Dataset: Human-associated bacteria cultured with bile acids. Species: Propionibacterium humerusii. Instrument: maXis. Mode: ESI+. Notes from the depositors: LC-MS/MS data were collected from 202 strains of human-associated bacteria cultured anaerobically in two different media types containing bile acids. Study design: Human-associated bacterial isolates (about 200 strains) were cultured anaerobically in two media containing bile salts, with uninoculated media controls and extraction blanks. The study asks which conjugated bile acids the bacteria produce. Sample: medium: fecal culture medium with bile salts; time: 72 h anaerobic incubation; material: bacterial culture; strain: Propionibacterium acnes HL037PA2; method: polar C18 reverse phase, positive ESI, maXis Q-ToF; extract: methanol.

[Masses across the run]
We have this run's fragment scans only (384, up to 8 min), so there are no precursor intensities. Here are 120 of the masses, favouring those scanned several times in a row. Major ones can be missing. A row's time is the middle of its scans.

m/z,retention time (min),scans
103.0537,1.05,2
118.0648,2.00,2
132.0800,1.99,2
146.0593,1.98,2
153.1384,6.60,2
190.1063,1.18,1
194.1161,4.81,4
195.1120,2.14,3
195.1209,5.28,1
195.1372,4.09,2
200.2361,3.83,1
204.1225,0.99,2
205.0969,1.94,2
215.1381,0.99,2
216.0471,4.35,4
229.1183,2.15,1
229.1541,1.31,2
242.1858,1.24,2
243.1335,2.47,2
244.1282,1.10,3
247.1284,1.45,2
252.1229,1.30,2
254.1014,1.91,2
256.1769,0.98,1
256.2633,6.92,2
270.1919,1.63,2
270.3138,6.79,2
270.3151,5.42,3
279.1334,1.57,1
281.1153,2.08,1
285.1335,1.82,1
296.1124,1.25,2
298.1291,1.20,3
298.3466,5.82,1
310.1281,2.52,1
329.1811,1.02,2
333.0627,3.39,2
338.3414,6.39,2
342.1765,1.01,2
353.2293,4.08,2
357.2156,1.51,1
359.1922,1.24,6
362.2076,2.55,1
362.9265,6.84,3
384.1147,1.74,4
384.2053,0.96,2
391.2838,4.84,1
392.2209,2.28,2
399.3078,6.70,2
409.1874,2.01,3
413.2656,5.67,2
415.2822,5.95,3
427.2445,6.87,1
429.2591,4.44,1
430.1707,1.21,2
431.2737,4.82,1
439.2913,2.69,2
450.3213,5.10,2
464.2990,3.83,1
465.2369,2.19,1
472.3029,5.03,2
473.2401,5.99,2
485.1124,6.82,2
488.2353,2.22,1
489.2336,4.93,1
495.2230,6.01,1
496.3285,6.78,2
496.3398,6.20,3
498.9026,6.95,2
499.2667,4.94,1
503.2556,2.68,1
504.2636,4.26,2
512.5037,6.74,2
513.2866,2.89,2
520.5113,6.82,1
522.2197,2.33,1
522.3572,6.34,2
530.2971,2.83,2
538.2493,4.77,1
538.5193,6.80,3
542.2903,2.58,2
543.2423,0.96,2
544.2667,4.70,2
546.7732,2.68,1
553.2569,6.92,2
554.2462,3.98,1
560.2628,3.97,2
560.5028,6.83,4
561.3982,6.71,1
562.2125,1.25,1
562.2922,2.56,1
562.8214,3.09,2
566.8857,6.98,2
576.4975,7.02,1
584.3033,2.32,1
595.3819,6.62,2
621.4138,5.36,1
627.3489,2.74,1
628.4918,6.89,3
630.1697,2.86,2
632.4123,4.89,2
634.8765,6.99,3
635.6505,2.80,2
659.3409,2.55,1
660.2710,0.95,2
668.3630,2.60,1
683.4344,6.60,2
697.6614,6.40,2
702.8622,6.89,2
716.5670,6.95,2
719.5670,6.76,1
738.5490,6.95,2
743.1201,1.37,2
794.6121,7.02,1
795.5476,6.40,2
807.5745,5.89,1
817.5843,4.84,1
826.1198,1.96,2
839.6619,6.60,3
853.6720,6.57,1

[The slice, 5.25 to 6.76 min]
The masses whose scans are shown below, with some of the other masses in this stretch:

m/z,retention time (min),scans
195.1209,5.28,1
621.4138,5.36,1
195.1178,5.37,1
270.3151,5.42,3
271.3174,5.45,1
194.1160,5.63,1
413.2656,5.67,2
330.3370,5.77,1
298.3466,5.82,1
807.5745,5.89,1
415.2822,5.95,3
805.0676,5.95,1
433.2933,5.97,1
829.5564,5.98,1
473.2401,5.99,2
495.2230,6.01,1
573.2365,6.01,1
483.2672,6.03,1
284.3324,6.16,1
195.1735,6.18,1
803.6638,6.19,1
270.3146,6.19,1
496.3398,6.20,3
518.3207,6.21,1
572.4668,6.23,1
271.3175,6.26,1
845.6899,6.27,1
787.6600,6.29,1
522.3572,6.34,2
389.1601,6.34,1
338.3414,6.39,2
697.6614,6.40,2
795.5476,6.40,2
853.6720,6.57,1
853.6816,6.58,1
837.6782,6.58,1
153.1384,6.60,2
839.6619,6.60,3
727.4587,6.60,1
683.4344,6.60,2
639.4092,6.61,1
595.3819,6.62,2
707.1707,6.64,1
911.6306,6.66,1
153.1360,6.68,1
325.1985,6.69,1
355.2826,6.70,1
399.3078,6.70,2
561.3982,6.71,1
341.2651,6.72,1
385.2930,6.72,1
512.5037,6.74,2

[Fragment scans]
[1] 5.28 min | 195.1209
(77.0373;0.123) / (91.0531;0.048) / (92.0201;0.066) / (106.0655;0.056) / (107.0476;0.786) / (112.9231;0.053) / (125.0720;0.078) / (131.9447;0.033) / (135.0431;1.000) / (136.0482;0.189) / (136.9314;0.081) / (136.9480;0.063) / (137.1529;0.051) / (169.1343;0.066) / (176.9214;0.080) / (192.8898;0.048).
Ion formula C11H16NO2+; adduct and structure open. The selected precursor is its M+1 isotope peak.

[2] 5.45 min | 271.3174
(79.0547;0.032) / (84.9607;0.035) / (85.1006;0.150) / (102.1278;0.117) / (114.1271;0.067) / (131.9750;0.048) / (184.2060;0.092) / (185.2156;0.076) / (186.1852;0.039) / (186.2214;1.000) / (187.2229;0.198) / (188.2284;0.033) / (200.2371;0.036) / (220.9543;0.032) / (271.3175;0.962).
Ion formula probably C18H40N+. The selected precursor is its M+1 isotope peak.

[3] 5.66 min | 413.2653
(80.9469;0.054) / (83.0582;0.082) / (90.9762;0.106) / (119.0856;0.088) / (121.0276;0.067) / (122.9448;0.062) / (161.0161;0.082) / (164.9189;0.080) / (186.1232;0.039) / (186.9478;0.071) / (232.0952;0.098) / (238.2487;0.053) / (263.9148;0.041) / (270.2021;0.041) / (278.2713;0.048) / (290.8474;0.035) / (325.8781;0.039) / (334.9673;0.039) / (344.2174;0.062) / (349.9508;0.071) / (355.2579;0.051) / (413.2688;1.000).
Ion formula probably C24H38NaO4+. This scan alone may not settle the call.

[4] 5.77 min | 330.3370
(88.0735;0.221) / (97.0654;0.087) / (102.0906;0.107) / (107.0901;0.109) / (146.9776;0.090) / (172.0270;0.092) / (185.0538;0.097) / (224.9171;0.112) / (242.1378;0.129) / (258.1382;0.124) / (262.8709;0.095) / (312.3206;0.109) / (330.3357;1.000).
Ion formula probably C20H44NO2+.

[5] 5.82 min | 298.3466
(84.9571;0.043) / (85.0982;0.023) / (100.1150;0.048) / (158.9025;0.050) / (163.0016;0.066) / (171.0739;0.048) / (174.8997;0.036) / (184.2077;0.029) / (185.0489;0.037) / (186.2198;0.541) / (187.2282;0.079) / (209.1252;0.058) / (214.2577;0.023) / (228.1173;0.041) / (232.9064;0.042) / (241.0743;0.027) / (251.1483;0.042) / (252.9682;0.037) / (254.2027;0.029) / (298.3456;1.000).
Ion formula C20H44N+; adduct and structure open. This scan alone may not settle the call.

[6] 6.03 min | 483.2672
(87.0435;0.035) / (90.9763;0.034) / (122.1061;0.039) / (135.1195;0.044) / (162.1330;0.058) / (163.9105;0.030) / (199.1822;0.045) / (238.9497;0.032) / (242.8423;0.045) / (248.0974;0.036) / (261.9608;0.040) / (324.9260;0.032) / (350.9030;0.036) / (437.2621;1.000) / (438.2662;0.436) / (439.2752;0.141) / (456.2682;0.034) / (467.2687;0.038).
Precursor loses CO2 to 439.2752, CH2O2 to 437.2621.

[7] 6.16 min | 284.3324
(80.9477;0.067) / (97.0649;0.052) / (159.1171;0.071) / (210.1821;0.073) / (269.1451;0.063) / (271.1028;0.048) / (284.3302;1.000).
Ion formula probably C19H42N+. This scan alone may not settle the call.

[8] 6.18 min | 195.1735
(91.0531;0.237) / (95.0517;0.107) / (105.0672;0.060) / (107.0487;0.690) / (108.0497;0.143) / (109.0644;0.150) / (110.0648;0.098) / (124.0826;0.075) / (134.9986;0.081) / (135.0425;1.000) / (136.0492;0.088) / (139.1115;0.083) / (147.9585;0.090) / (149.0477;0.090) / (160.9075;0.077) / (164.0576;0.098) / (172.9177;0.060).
Ion formula probably C13H23O+. Some main peaks are unassigned, so the spectrum may be mixed.

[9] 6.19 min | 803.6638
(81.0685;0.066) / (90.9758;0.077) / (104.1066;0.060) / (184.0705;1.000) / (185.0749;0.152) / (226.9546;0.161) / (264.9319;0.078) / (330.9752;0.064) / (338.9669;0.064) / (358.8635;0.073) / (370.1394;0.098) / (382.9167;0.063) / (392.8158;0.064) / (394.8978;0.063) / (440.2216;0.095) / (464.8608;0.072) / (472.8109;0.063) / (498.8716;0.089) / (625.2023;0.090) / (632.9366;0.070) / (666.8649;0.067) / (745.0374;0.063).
Ion formula probably C45H92N2O7P+.

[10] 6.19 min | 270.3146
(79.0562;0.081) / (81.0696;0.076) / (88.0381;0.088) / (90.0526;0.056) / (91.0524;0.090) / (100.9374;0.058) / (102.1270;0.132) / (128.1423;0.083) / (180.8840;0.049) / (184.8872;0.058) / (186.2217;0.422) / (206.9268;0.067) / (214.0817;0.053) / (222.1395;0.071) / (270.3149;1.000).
Ion formula probably C18H40N+.

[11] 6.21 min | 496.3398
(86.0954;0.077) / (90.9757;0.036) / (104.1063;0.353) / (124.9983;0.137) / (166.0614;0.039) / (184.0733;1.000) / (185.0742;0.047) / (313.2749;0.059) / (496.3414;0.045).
Level 3: LPC 16:0 | C24H50NO7P | [M+H]+.
Assigned peaks:
86.0954 = C5H12N+
104.1063 = C5H14NO+
184.0733 = C5H15NO4P+
313.2749 = C19H37O3+
496.3414 = C24H51NO7P+ precursor

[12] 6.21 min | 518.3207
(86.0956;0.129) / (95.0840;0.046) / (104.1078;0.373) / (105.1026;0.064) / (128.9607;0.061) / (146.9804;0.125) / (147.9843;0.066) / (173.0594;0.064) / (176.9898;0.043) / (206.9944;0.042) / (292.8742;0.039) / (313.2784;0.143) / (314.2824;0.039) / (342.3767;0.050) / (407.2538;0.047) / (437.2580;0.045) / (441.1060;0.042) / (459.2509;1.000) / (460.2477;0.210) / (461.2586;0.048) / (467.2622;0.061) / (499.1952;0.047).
Comes out with scan 11, and together they fit one molecule, C24H50NO7P, as [M+H]+ there and [M+Na]+ here. So this ion is probably C24H50NNaO7P+.

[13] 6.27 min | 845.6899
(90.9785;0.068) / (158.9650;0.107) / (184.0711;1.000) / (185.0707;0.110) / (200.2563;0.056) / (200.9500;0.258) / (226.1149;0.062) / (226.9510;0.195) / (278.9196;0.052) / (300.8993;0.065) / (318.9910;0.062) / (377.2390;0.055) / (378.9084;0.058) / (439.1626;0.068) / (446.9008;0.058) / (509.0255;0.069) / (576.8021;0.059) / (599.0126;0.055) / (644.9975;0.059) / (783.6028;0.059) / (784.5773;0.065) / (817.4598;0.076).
Ion formula probably C51H94N2O5P+. Some main peaks are unassigned, so the spectrum may be mixed.

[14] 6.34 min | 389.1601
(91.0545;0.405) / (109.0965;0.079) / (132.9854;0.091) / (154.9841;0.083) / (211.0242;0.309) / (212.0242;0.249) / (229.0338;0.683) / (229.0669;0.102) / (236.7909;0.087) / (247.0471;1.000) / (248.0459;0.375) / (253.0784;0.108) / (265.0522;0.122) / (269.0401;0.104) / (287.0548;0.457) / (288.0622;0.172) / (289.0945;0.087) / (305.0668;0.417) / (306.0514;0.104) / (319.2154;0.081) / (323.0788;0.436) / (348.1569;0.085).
By mass alone: 91.0545 C7H7+. Possible markers: 91.0545 (benzyl or tropylium).

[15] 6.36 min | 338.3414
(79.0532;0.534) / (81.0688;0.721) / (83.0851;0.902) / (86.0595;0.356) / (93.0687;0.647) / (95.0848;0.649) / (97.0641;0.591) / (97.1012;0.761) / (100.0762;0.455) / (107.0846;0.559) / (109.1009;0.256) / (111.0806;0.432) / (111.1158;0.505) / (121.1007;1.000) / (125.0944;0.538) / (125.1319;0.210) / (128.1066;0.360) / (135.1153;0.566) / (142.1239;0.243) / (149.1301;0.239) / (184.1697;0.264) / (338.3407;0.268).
Likely formula C22H43NO ([M+H]+, ion C22H44NO+).
Assigned peaks:
83.0851 = C6H11+
86.0595 = C4H8NO+
95.0848 = C7H11+
97.0641 = C6H9O+
97.1012 = C7H13+
100.0762 = C5H10NO+
107.0846 = C8H11+
109.1009 = C8H13+
111.0806 = C7H11O+
121.1007 = C9H13+
125.1319 = C9H17+
128.1066 = C7H14NO+
184.1697 = C11H22NO+
338.3407 = C22H44NO+ precursor

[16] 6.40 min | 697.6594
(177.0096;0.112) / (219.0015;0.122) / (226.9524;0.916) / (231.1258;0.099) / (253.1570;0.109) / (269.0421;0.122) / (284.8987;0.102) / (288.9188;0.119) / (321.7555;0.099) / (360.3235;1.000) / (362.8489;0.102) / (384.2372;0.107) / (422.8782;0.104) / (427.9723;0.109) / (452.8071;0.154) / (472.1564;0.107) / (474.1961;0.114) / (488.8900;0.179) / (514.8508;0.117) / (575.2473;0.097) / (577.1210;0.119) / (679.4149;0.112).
Elutes with scan 15, and the two masses fit one molecule, C22H43NO, as [M+H]+ there and [2M+Na]+ here. So this ion is probably C44H86N2NaO2+.

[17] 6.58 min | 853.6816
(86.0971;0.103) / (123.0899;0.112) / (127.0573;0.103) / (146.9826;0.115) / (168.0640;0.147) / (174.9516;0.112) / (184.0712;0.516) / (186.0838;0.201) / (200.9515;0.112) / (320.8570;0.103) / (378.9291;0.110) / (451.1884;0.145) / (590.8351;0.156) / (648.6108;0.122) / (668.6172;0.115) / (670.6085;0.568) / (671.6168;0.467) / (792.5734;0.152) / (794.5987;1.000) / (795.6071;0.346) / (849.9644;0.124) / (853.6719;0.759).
Tentatively the lipid SM 42:1;O3 (C47H95N2O7P, [M+Na]+). This scan alone may not settle the call.
Assigned peaks:
86.0971 = C5H12N+
123.0899 = C5H12N2Na+
146.9826 = C2H5NaO4P+
168.0640 = C6H11NNaO3+
648.6108 = C45H78NO+
794.5987 = C44H86NNaO7P+ (C3H9N lost)
853.6719 = C47H95N2NaO7P+ precursor

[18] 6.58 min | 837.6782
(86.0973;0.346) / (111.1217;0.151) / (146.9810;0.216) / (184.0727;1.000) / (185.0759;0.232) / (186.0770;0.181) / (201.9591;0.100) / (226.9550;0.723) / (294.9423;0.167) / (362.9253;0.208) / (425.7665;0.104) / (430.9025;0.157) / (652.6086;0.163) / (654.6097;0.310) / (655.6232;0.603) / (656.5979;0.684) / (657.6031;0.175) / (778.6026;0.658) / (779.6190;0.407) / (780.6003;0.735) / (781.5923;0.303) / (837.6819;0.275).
Ion formula probably C47H95N2NaO6P+. This scan alone may not settle the call.

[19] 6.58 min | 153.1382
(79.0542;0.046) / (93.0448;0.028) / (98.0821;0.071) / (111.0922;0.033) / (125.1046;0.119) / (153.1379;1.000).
Ion formula C9H17N2+; adduct and structure open.

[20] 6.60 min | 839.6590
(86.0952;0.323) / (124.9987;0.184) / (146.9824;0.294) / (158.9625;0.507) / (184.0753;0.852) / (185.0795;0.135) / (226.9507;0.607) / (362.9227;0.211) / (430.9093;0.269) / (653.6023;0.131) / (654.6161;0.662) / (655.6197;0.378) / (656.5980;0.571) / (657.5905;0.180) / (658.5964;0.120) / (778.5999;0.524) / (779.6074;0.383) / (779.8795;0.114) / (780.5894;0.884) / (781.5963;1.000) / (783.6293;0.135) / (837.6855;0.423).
Tentatively the lipid SM 41:1;O3 (C46H93N2O7P, [M+Na]+).
Assigned peaks:
124.9987 = C4HN2O3+
146.9824 = C2H5NaO4P+
184.0753 = C12H10NO+
779.6074 = C43H85N2NaO6P+ (C3H8O lost)
780.5894 = C43H84NNaO7P+ (C3H9N lost)
783.6293 = C46H88O7P+

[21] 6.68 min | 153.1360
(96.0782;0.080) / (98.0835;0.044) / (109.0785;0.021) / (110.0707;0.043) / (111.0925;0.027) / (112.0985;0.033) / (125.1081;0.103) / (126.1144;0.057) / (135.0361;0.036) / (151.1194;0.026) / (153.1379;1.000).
No annotation.

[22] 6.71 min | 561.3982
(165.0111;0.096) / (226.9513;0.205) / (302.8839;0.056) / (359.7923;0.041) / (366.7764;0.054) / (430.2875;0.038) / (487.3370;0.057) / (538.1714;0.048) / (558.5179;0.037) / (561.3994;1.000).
Ion formula probably C28H58NaO9+. This scan alone may not settle the call.

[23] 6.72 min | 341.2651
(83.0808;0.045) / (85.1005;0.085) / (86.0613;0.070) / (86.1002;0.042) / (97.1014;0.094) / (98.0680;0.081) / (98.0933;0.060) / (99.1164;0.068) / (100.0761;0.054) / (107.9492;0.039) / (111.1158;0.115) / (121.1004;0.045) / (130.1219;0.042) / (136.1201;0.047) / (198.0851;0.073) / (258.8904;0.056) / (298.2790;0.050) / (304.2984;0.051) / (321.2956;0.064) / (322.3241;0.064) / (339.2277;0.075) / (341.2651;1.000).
By mass alone: 121.1004 C9H13+, 100.0761 C5H10NO+, 99.1164 C7H15+, 97.1014 C7H13+, 85.1005 C6H13+.

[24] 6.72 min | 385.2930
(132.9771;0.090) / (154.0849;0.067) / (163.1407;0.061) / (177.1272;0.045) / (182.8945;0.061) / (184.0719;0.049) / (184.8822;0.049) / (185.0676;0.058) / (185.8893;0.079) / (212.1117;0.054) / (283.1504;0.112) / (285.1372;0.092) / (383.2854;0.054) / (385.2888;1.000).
Reads as siloxane background ion. This scan alone may not settle the call.

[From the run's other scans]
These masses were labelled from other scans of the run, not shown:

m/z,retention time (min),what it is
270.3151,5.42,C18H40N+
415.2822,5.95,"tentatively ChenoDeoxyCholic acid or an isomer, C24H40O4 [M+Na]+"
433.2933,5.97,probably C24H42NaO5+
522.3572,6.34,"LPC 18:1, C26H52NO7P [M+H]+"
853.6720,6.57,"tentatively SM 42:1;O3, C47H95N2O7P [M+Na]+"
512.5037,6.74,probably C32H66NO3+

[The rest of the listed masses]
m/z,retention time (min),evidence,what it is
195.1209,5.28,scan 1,perhaps an isotope peak of C11H16NO2+
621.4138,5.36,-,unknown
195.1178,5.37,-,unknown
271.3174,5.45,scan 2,perhaps an isotope peak of C18H40N+
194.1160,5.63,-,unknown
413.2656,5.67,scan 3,tentatively C24H38NaO4+
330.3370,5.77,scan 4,tentatively C20H44NO2+
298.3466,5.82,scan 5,probably C20H44N+
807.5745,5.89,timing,probably [2M+Na]+ of the molecule that gives 415.2822 (tentatively ChenoDeoxyCholic acid or an isomer)
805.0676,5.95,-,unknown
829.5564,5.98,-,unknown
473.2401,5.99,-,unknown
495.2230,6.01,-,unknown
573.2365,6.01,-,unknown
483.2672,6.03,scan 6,unknown
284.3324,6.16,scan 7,tentatively C19H42N+
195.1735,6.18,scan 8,tentatively C13H23O+ (the spectrum may be mixed)
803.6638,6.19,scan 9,tentatively C45H92N2O7P+
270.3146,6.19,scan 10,tentatively C18H40N+
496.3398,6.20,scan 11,"LPC 16:0, C24H50NO7P [M+H]+"
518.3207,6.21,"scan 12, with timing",probably [M+Na]+ of the molecule that gives 496.3398 (LPC 16:0)
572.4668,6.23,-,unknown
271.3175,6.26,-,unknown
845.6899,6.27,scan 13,tentatively C51H94N2O5P+ (the spectrum may be mixed)
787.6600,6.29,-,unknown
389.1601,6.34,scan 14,unknown
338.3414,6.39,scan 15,probably C22H43NO [M+H]+
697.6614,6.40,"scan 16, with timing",probably [2M+Na]+ of the molecule that gives 338.3414 (C22H43NO)
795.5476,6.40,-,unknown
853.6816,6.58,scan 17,"tentatively SM 42:1;O3, C47H95N2O7P [M+Na]+"
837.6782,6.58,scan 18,tentatively C47H95N2NaO6P+
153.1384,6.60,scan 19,probably C9H17N2+
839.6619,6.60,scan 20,"tentatively SM 41:1;O3, C46H93N2O7P [M+Na]+"
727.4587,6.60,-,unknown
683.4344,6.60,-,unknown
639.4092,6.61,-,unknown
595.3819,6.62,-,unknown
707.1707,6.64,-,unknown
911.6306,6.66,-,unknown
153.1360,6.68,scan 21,unknown
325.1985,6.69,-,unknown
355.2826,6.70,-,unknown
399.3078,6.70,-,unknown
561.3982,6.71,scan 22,tentatively C28H58NaO9+
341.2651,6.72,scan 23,unknown
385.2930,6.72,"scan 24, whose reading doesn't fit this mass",unknown

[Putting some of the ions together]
- At 5.95 min, 2 masses probably come from one molecule, tentatively ChenoDeoxyCholic acid or an isomer (C24H40O4): 415.2822 [M+Na]+ and 807.5745 [2M+Na]+.
- At 6.20 min, 2 masses probably come from one molecule, LPC 16:0 (C24H50NO7P): 496.3398 [M+H]+ and 518.3207 [M+Na]+.
- At 6.39 min, 2 masses probably come from one molecule, C22H43NO: 338.3414 [M+H]+ and 697.6614 [2M+Na]+.